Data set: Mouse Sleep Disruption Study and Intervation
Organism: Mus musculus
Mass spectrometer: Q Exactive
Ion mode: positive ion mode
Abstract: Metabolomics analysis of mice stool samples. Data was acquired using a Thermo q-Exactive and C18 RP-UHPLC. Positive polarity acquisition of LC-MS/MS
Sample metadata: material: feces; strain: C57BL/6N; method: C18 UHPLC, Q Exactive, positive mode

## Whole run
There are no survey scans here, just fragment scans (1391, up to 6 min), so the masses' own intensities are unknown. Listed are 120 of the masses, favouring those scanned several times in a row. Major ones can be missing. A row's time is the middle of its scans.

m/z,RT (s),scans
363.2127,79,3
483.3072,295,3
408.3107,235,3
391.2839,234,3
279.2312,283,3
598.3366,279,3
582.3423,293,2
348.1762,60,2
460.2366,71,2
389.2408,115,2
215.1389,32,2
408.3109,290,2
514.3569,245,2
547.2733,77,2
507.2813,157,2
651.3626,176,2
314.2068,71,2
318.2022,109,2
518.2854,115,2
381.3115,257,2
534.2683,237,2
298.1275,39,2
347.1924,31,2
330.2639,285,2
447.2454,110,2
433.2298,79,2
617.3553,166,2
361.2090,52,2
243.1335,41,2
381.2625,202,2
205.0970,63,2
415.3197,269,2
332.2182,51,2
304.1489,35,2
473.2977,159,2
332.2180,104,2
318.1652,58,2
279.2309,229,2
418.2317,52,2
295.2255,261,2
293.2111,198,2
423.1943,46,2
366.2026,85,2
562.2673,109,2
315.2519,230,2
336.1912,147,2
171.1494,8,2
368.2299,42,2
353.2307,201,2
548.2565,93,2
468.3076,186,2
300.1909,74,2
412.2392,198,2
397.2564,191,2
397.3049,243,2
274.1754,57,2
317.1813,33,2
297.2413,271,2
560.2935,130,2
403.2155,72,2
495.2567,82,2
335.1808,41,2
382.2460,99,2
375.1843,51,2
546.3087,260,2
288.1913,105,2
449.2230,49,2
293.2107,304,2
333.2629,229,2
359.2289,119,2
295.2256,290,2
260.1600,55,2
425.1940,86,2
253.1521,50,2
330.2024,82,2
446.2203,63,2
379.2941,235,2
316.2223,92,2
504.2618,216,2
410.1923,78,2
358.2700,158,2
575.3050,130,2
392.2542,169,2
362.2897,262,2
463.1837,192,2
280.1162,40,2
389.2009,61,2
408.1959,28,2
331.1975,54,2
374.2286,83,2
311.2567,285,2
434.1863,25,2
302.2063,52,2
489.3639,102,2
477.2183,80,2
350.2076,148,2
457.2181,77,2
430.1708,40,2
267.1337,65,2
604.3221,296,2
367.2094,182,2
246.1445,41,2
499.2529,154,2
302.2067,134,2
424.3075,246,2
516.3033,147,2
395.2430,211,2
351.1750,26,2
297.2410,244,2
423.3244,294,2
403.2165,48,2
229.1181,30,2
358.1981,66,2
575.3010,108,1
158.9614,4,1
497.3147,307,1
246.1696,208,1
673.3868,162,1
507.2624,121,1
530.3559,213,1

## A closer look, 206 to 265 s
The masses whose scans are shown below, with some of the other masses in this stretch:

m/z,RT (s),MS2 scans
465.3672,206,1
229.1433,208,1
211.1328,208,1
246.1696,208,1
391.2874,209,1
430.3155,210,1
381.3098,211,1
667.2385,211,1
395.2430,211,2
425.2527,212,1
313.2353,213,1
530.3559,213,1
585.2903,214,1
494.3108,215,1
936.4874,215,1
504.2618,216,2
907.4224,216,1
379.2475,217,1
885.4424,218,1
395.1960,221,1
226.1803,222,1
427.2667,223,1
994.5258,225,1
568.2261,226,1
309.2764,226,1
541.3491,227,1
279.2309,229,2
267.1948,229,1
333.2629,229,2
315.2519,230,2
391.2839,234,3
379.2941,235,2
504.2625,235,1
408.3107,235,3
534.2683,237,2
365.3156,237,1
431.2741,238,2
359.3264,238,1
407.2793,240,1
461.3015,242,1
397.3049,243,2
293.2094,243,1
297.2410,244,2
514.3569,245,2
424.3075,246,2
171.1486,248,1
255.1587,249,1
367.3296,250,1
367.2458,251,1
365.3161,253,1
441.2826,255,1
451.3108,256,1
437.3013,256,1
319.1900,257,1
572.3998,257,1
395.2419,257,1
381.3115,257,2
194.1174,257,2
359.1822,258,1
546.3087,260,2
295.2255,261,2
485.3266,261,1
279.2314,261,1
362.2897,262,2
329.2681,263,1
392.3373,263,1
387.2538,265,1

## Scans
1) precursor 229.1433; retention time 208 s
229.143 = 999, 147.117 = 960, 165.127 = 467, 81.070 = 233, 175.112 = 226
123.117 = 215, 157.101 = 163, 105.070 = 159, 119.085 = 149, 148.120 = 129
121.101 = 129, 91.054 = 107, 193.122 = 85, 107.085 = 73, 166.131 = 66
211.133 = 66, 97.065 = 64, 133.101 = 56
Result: C12H20O4, [M+H]+: FA 12:2;O2 or an isomer (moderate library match).
Peak assignments: 81.070 = C6H9+; 91.054 = C7H7+; 97.065 = C6H9O+; 105.070 = C8H9+; 107.085 = C8H11+; 119.085 = C9H11+; 121.101 = C9H13+; 123.117 = C9H15+; 133.101 = C10H13+; 147.117 = C11H15+; 157.101 = C12H13+; 165.127 = C11H17O+; 175.112 = C12H15O+; 193.122 = C12H17O2+; 229.143 = C12H21O4+ (precursor)

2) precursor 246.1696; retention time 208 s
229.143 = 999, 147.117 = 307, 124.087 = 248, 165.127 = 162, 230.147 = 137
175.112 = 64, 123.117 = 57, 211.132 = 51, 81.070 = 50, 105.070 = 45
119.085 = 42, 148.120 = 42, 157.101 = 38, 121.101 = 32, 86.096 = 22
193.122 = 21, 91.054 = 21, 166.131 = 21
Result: Comes out with scan 1, and together they fit one molecule, C12H20O4, as [M+H]+ there and [M+NH4]+ here. So this ion is probably C12H24NO4+.
Peak assignments: 81.070 = C6H9+; 105.070 = C8H9+; 119.085 = C9H11+; 123.117 = C9H15+; 147.117 = C11H15+; 165.127 = C11H17O+; 175.112 = C12H15O+; 211.132 = C12H19O3+; 229.143 = C12H21O4+

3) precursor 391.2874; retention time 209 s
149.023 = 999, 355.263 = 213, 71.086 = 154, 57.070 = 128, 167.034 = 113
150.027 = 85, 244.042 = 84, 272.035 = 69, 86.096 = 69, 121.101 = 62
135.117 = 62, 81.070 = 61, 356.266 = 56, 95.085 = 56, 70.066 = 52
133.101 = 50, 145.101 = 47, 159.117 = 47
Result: Small ions: 135.117 C10H15+, 121.101 C9H13+, 95.085 C7H11+, 86.096 C5H12N+, 81.070 C6H9+, 71.086 C5H11+, 70.066 C4H8N+, 57.070 C4H9+. Ranked ion formulas (unconfirmed): C21H43O4S+, score 0.24. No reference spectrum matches.

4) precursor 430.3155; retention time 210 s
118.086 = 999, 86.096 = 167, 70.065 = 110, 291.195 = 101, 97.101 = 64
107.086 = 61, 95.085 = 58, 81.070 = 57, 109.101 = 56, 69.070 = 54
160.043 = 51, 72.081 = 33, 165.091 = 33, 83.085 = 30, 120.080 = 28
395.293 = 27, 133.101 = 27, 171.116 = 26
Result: Likely formula C23H43NO6 ([M+H]+, ion C23H44NO6+). A better scan would help confirm this. (p = 0.80).
Peak assignments: 69.070 = C5H9+; 70.065 = C4H8N+; 81.070 = C6H9+; 86.096 = C5H12N+; 95.085 = C7H11+; 97.101 = C7H13+; 107.086 = C8H11+; 109.101 = C8H13+; 118.086 = C5H12NO2+

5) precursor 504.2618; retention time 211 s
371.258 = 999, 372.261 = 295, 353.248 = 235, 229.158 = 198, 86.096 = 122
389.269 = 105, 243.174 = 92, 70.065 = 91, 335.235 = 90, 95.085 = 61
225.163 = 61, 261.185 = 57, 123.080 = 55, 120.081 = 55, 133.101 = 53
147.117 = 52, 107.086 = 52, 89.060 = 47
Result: Ion formula C24H42NO8S+; adduct and structure open.

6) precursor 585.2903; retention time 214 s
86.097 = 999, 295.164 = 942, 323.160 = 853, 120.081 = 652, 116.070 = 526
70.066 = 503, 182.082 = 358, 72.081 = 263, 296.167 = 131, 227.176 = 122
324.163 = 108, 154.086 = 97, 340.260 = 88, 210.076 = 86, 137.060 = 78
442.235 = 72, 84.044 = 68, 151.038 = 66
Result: Likely formula C30H40N4O8 ([M+H]+, ion C30H41N4O8+). (p = 0.75).
Peak assignments: 70.066 = C4H8N+; 72.081 = C4H10N+; 84.044 = C4H6NO+; 86.097 = C5H12N+; 116.070 = C5H10NO2+; 137.060 = C8H9O2+; 154.086 = C8H12NO2+; 182.082 = C9H12NO3+; 210.076 = C10H12NO4+; 227.176 = C12H23N2O2+; 295.164 = C15H23N2O4+; 323.160 = C16H23N2O5+; 340.260 = C18H34N3O3+

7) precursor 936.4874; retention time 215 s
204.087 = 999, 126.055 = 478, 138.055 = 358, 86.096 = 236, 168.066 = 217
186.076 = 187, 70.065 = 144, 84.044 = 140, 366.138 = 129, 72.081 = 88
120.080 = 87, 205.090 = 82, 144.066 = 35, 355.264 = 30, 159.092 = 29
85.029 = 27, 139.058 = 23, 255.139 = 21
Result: Small ions: 86.096 C5H12N+, 84.044 C4H6NO+, 72.081 C4H10N+, 70.065 C4H8N+. Commonly read as 86.096 (leucine or isoleucine immonium), though other structures fit. No confident formula. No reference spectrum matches.

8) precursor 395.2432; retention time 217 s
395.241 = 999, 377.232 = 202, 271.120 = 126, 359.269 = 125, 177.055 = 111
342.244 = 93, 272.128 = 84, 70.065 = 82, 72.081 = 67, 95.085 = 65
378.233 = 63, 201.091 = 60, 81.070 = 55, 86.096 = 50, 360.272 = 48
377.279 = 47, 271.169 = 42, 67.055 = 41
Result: Mass differences fit H2O to 377.232. Small ions: 95.085 C7H11+, 86.096 C5H12N+, 81.070 C6H9+, 72.081 C4H10N+, 70.065 C4H8N+, 67.055 C5H7+. Commonly read as 86.096 (leucine or isoleucine immonium), 70.065 (proline immonium), though other structures fit. No confident formula. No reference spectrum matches.

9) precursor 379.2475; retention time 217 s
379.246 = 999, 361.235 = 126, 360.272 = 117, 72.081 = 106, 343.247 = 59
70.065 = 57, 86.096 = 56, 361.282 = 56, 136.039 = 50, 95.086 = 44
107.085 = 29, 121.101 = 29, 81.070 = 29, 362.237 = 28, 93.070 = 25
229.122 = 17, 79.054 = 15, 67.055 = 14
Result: Small ions: 121.101 C9H13+, 107.085 C8H11+, 95.086 C7H11+, 93.070 C7H9+, 86.096 C5H12N+, 81.070 C6H9+, 79.054 C6H7+, 72.081 C4H10N+, 70.065 C4H8N+, 67.055 C5H7+. Commonly read as 86.096 (leucine or isoleucine immonium), 70.065 (proline immonium), though other structures fit. No confident formula. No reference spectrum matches.

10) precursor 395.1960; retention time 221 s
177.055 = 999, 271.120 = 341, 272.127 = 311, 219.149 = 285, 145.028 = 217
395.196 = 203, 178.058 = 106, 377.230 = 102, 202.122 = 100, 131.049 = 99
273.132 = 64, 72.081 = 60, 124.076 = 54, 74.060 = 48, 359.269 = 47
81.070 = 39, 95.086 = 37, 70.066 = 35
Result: Likely formula C23H26N2O4 ([M+H]+, ion C23H27N2O4+). (p = 0.93). Likely class: Cinnamic acids and derivatives.
Peak assignments: 72.081 = C4H10N+; 74.060 = C3H8NO+; 124.076 = C7H10NO+; 131.049 = C9H7O+; 145.028 = C9H5O2+; 177.055 = C10H9O3+; 202.122 = C13H16NO+; 219.149 = C13H19N2O+; 271.120 = C16H17NO3+•; 272.127 = C16H18NO3+; 395.196 = C23H27N2O4+ (precursor)
Ranked candidates for C23H26N2O4 [M+H]+: COc1cc(C=CC(=O)NCCCCNC(=O)C=Cc2ccccc2)ccc1O (in silico), p=0.11; COc1cc(C=CC(=O)N(CCCCN)C(=O)C=Cc2ccccc2)ccc1O (in silico), p=0.06; other, p=0.83

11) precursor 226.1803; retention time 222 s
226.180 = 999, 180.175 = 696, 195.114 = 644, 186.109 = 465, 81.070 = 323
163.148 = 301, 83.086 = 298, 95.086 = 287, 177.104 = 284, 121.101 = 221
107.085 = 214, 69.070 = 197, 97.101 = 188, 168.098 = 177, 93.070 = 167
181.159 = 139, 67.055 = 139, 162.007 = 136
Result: Ion formula C13H24NO2+; adduct and structure open. (p = 1.00).
Peak assignments: 67.055 = C5H7+; 69.070 = C5H9+; 81.070 = C6H9+; 83.086 = C6H11+; 93.070 = C7H9+; 95.086 = C7H11+; 97.101 = C7H13+; 107.085 = C8H11+; 121.101 = C9H13+; 163.148 = C12H19+; 180.175 = C12H22N+; 181.159 = C12H21O+; 226.180 = C13H24NO2+ (precursor)

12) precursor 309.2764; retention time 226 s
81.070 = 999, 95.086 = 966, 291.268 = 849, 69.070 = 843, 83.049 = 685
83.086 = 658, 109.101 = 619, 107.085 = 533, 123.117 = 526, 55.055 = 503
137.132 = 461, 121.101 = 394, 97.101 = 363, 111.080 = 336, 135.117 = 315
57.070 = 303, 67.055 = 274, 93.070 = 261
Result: Ion formula C20H37O2+; adduct and structure open. (p = 1.00).
Peak assignments: 55.055 = C4H7+; 57.070 = C4H9+; 67.055 = C5H7+; 69.070 = C5H9+; 81.070 = C6H9+; 83.049 = C5H7O+; 83.086 = C6H11+; 93.070 = C7H9+; 95.086 = C7H11+; 97.101 = C7H13+; 107.085 = C8H11+; 109.101 = C8H13+; 111.080 = C7H11O+; 121.101 = C9H13+; 123.117 = C9H15+; 135.117 = C10H15+; 137.132 = C10H17+; 291.268 = C20H35O+

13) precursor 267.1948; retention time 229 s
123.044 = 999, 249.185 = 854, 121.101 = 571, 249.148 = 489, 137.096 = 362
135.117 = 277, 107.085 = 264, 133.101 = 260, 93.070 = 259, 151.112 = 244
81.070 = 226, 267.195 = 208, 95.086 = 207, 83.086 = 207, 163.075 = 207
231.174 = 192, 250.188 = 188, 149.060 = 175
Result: Ion formula C16H27O3+; adduct and structure open. (p = 0.99).
Peak assignments: 81.070 = C6H9+; 83.086 = C6H11+; 93.070 = C7H9+; 95.086 = C7H11+; 107.085 = C8H11+; 121.101 = C9H13+; 123.044 = C7H7O2+; 133.101 = C10H13+; 135.117 = C10H15+; 137.096 = C9H13O+; 151.112 = C10H15O+; 231.174 = C16H23O+; 249.185 = C16H25O2+; 267.195 = C16H27O3+ (precursor)

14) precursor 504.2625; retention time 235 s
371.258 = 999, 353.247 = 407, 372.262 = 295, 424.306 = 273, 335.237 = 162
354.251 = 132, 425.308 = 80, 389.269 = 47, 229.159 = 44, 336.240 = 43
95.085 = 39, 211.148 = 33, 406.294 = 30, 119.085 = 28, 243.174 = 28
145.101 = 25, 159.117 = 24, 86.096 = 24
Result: Best ion formula, uncertain: C24H42NO8S+.

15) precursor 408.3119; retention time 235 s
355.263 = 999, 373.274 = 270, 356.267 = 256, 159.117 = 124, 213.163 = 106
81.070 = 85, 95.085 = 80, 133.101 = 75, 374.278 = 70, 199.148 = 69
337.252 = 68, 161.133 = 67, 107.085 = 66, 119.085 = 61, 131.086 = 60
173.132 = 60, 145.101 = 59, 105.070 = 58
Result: [M+NH4]+ of C24H38O4; a weak lead is 7alpha-hydroxy-3-oxo-5beta-cholan-24-oate, CC(CCC(=O)O)C1CCC2C3C(O)CC4CC(=O)CCC4(C)C3CCC12C or something close to it. (p = 0.69). Likely class: Steroids and steroid derivatives.
Peak assignments: 81.070 = C6H9+; 95.085 = C7H11+; 105.070 = C8H9+; 107.085 = C8H11+; 119.085 = C9H11+; 131.086 = C10H11+; 133.101 = C10H13+; 145.101 = C11H13+; 159.117 = C12H15+; 161.133 = C12H17+; 173.132 = C13H17+; 199.148 = C15H19+; 213.163 = C16H21+; 337.252 = C24H33O+; 355.263 = C24H35O2+; 373.274 = C24H37O3+

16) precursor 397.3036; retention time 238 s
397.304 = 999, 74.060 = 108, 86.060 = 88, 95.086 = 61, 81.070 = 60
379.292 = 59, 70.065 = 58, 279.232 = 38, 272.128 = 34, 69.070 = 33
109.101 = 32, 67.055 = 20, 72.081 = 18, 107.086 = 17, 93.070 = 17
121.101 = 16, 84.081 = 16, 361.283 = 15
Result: Likely formula C22H40N2O4 ([M+H]+, ion C22H41N2O4+). (p = 0.75).
Peak assignments: 67.055 = C5H7+; 69.070 = C5H9+; 70.065 = C4H8N+; 72.081 = C4H10N+; 74.060 = C3H8NO+; 81.070 = C6H9+; 84.081 = C5H10N+; 86.060 = C4H8NO+; 93.070 = C7H9+; 95.086 = C7H11+; 107.086 = C8H11+; 109.101 = C8H13+; 121.101 = C9H13+; 279.232 = C18H31O2+; 361.283 = C22H37N2O2+; 397.304 = C22H41N2O4+ (precursor)

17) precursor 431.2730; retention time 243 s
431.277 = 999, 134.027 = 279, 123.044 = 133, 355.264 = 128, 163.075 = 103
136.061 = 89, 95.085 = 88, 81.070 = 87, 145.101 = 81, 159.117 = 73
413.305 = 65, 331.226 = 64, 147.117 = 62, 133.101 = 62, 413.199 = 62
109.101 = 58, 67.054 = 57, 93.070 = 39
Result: Small ions: 159.117 C12H15+, 147.117 C11H15+, 145.101 C11H13+, 133.101 C10H13+, 109.101 C8H13+, 95.085 C7H11+, 93.070 C7H9+, 81.070 C6H9+, 67.054 C5H7+. No confident formula. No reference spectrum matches.

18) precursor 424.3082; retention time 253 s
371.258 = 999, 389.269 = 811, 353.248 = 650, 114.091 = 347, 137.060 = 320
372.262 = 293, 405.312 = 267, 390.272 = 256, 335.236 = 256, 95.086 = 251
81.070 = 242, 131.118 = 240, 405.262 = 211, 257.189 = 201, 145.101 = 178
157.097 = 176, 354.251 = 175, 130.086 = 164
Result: Best ion formula, uncertain: C24H42NO5+. A better scan would help confirm this. (p = 0.84).
Peak assignments: 81.070 = C6H9+; 95.086 = C7H11+; 137.060 = C8H9O2+; 145.101 = C11H13+; 335.236 = C24H31O+; 353.248 = C24H33O2+; 371.258 = C24H35O3+; 389.269 = C24H37O4+

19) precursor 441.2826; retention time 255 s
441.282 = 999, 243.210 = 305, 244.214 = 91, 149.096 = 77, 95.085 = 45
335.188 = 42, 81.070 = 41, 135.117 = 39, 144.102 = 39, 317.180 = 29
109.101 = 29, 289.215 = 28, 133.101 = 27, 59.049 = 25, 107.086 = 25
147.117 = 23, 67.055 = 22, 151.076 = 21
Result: Best ion formula, uncertain: C24H41O7+. This ion alone may not settle the call. (p = 0.55).
Peak assignments: 59.049 = C3H7O+; 67.055 = C5H7+; 81.070 = C6H9+; 95.085 = C7H11+; 107.086 = C8H11+; 109.101 = C8H13+; 133.101 = C10H13+; 135.117 = C10H15+; 147.117 = C11H15+; 149.096 = C10H13O+; 151.076 = C9H11O2+; 243.210 = C18H27+; 289.215 = C19H29O2+; 441.282 = C24H41O7+ (precursor)

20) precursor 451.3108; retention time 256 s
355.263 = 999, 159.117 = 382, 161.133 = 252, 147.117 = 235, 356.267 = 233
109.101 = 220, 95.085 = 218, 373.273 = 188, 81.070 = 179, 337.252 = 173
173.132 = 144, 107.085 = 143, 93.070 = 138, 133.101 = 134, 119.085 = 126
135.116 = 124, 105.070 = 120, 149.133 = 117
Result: Small ions: 173.132 C13H17+, 161.133 C12H17+, 159.117 C12H15+, 149.133 C11H17+, 147.117 C11H15+, 135.116 C10H15+, 133.101 C10H13+, 119.085 C9H11+, 109.101 C8H13+, 107.085 C8H11+, 105.070 C8H9+, 95.085 C7H11+, 93.070 C7H9+, 81.070 C6H9+. No confident formula. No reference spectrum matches.

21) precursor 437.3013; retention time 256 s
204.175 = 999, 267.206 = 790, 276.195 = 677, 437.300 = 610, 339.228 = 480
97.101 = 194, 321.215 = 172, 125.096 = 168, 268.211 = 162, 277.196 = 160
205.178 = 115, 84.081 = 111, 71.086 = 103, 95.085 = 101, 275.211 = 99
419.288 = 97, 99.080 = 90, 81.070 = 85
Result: Best ion formula, uncertain: C24H41N2O5+. (p = 0.64).
Peak assignments: 71.086 = C5H11+; 81.070 = C6H9+; 84.081 = C5H10N+; 95.085 = C7H11+; 97.101 = C7H13+; 99.080 = C6H11O+; 125.096 = C8H13O+; 204.175 = C14H22N+; 267.206 = C15H27N2O2+; 275.211 = C17H27N2O+; 276.195 = C17H26NO2+; 321.215 = C18H29N2O3+; 339.228 = C18H31N2O4+; 419.288 = C24H39N2O4+; 437.300 = C24H41N2O5+ (precursor)

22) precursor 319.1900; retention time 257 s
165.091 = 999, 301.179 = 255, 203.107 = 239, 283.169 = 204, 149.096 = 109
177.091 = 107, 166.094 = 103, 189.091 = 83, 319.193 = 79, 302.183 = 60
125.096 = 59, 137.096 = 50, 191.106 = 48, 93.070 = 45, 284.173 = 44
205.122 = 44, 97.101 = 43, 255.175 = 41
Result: Ion formula C19H27O4+; adduct and structure open. (p = 1.00).
Peak assignments: 93.070 = C7H9+; 97.101 = C7H13+; 125.096 = C8H13O+; 137.096 = C9H13O+; 149.096 = C10H13O+; 165.091 = C10H13O2+; 177.091 = C11H13O2+; 189.091 = C12H13O2+; 191.106 = C12H15O2+; 203.107 = C13H15O2+; 205.122 = C13H17O2+; 255.175 = C18H23O+; 283.169 = C19H23O2+; 301.179 = C19H25O3+; 319.193 = C19H27O4+ (precursor)

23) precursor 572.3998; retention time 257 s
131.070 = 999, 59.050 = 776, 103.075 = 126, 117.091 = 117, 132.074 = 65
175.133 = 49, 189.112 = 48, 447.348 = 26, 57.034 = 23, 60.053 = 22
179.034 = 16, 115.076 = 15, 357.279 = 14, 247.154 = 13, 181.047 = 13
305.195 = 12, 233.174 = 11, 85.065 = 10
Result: Likely formula C27H54O11 ([M+NH4]+, ion C27H58NO11+). (p = 0.98).
Peak assignments: 59.050 = C3H7O+; 103.075 = C5H11O2+; 117.091 = C6H13O2+; 131.070 = C6H11O3+; 175.133 = C9H19O3+; 189.112 = C9H17O4+
Ranked candidates for C27H54O11 [M+NH4]+: CC(O)COC(C)COC(C)COC(C)COC(C)COC(C)COC(C)COC(C)COC(C)C(=O)O (in silico), p=0.10; CC(O)COC(C)COC(C)COC(C)C(=O)OC(C)COC(C)COC(C)COC(C)COC(C)CO, p=0.08; CC(O)COC(C)COC(C)COC(C)COC(C)COC(C)COC(C)COC(C)COCCC(=O)O, p=0.07; other, p=0.75

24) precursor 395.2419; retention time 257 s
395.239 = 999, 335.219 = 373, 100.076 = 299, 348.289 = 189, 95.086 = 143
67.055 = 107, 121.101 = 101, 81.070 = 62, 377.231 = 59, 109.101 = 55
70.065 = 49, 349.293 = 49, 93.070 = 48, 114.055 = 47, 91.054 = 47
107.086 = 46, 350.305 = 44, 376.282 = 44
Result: Mass differences fit H2O to 377.231. Small ions: 121.101 C9H13+, 114.055 C5H8NO2+, 109.101 C8H13+, 107.086 C8H11+, 95.086 C7H11+, 93.070 C7H9+, 91.054 C7H7+, 81.070 C6H9+, 70.065 C4H8N+, 67.055 C5H7+. No confident formula. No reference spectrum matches.

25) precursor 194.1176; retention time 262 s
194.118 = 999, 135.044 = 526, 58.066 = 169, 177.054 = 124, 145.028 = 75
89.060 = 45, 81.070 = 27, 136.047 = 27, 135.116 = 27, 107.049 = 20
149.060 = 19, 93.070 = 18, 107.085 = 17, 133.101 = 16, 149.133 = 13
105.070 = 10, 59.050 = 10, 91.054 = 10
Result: Ion formula C11H16NO2+; adduct and structure open. (p = 1.00).
Peak assignments: 58.066 = C3H8N+; 81.070 = C6H9+; 135.044 = C8H7O2+; 135.116 = C10H15+; 194.118 = C11H16NO2+ (precursor)
Ranked candidates for C11H16NO2 [M]+: (4-carboxyphenyl)methyl-trimethylazanium, C[N+](C)(C)Cc1ccc(C(=O)O)cc1, p=0.15; other, p=0.85

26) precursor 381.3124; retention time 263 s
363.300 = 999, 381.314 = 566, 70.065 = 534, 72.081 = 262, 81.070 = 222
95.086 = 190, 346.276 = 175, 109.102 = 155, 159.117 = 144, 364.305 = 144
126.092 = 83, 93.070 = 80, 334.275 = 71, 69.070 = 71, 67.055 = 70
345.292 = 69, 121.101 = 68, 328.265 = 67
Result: Mass differences fit H2O + NH3 to 346.276. Ranked ion formulas (unconfirmed): C22H41N2O3+, score 0.70. Top candidate: [M+H]+ of C22H40N2O3. Under C22H41N2O3+: assigned product ions: 363.300 C22H39N2O2+, 346.276 C22H36NO2+, 334.275 C21H36NO2+, 328.265 C22H34NO+, 159.117 C12H15+, 126.092 C7H12NO+, 121.101 C9H13+, 109.102 C8H13+, 95.086 C7H11+, 93.070 C7H9+, 81.070 C6H9+, 72.081 C4H10N+, 70.065 C4H8N+, 69.070 C5H9+, 67.055 C5H7+. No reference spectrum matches.

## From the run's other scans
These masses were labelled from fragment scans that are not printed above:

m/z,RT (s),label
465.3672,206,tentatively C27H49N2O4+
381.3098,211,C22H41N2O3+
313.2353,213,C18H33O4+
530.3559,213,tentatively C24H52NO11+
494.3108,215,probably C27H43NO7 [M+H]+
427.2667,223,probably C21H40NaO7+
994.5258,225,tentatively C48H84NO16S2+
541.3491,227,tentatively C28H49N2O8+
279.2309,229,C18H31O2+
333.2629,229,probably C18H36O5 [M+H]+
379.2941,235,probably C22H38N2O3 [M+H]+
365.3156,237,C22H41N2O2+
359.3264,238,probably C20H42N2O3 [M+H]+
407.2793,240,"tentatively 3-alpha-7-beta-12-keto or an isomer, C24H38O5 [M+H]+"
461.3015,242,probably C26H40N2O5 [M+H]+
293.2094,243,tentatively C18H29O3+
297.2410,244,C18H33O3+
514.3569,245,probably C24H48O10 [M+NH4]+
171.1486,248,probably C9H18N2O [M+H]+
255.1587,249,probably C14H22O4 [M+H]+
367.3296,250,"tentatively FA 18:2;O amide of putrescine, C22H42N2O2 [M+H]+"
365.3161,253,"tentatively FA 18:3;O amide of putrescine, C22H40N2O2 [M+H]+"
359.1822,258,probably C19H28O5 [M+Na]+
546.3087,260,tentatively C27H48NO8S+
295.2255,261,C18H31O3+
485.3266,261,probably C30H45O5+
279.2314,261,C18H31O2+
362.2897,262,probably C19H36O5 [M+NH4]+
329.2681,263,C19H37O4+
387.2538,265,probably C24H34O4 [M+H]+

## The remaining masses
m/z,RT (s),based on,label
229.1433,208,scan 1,"tentatively FA 12:2;O2 or an isomer, C12H20O4 [M+H]+"
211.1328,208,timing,probably [M+H-H2O]+ of the molecule that gives 229.1433 (tentatively FA 12:2;O2 or an isomer)
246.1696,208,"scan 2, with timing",probably [M+NH4]+ of the molecule that gives 229.1433 (tentatively FA 12:2;O2 or an isomer)
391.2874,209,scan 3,unassigned
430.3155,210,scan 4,probably C23H43NO6 [M+H]+
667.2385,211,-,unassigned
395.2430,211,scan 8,unassigned
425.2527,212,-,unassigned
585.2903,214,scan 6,probably C30H40N4O8 [M+H]+
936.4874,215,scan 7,unassigned
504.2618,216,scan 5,probably C24H42NO8S+
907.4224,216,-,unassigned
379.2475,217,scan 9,unassigned
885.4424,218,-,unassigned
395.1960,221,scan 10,probably C23H26N2O4 [M+H]+
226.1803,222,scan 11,C13H24NO2+
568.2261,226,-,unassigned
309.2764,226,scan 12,C20H37O2+
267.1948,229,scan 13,C16H27O3+
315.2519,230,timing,probably [M+H-H2O]+ of the molecule that gives 333.2629 (C18H36O5)
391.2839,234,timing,probably [M+H]+ of the molecule that gives 408.3107 (tentatively 7alpha-hydroxy-3-oxo-5beta-cholan-24-oate or an isomer)
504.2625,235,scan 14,tentatively C24H42NO8S+
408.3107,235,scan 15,"tentatively 7alpha-hydroxy-3-oxo-5beta-cholan-24-oate or an isomer, C24H38O4 [M+NH4]+"
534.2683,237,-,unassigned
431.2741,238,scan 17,unassigned
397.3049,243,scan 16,probably C22H40N2O4 [M+H]+
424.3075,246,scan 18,tentatively C24H42NO5+
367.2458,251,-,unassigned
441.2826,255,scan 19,tentatively C24H41O7+
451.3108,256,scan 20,unassigned
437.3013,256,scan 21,tentatively C24H41N2O5+
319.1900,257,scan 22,C19H27O4+
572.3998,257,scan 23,probably C27H54O11 [M+NH4]+
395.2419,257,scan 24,unassigned
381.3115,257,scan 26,unassigned
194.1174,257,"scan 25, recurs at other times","C11H16NO2+ (perhaps background, or a peak's tail)"
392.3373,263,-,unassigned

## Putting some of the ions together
- At 208 s, 3 masses probably come from one molecule, tentatively FA 12:2;O2 or an isomer (C12H20O4): 229.1433 [M+H]+, 246.1696 [M+NH4]+ and 211.1328 [M+H-H2O]+.
- At 229 s, 2 masses probably come from one molecule, C18H36O5: 333.2629 [M+H]+ and 315.2519 [M+H-H2O]+.
- At 235 s, 2 masses probably come from one molecule, tentatively 7alpha-hydroxy-3-oxo-5beta-cholan-24-oate or an isomer (C24H38O4): 408.3107 [M+NH4]+ and 391.2839 [M+H]+.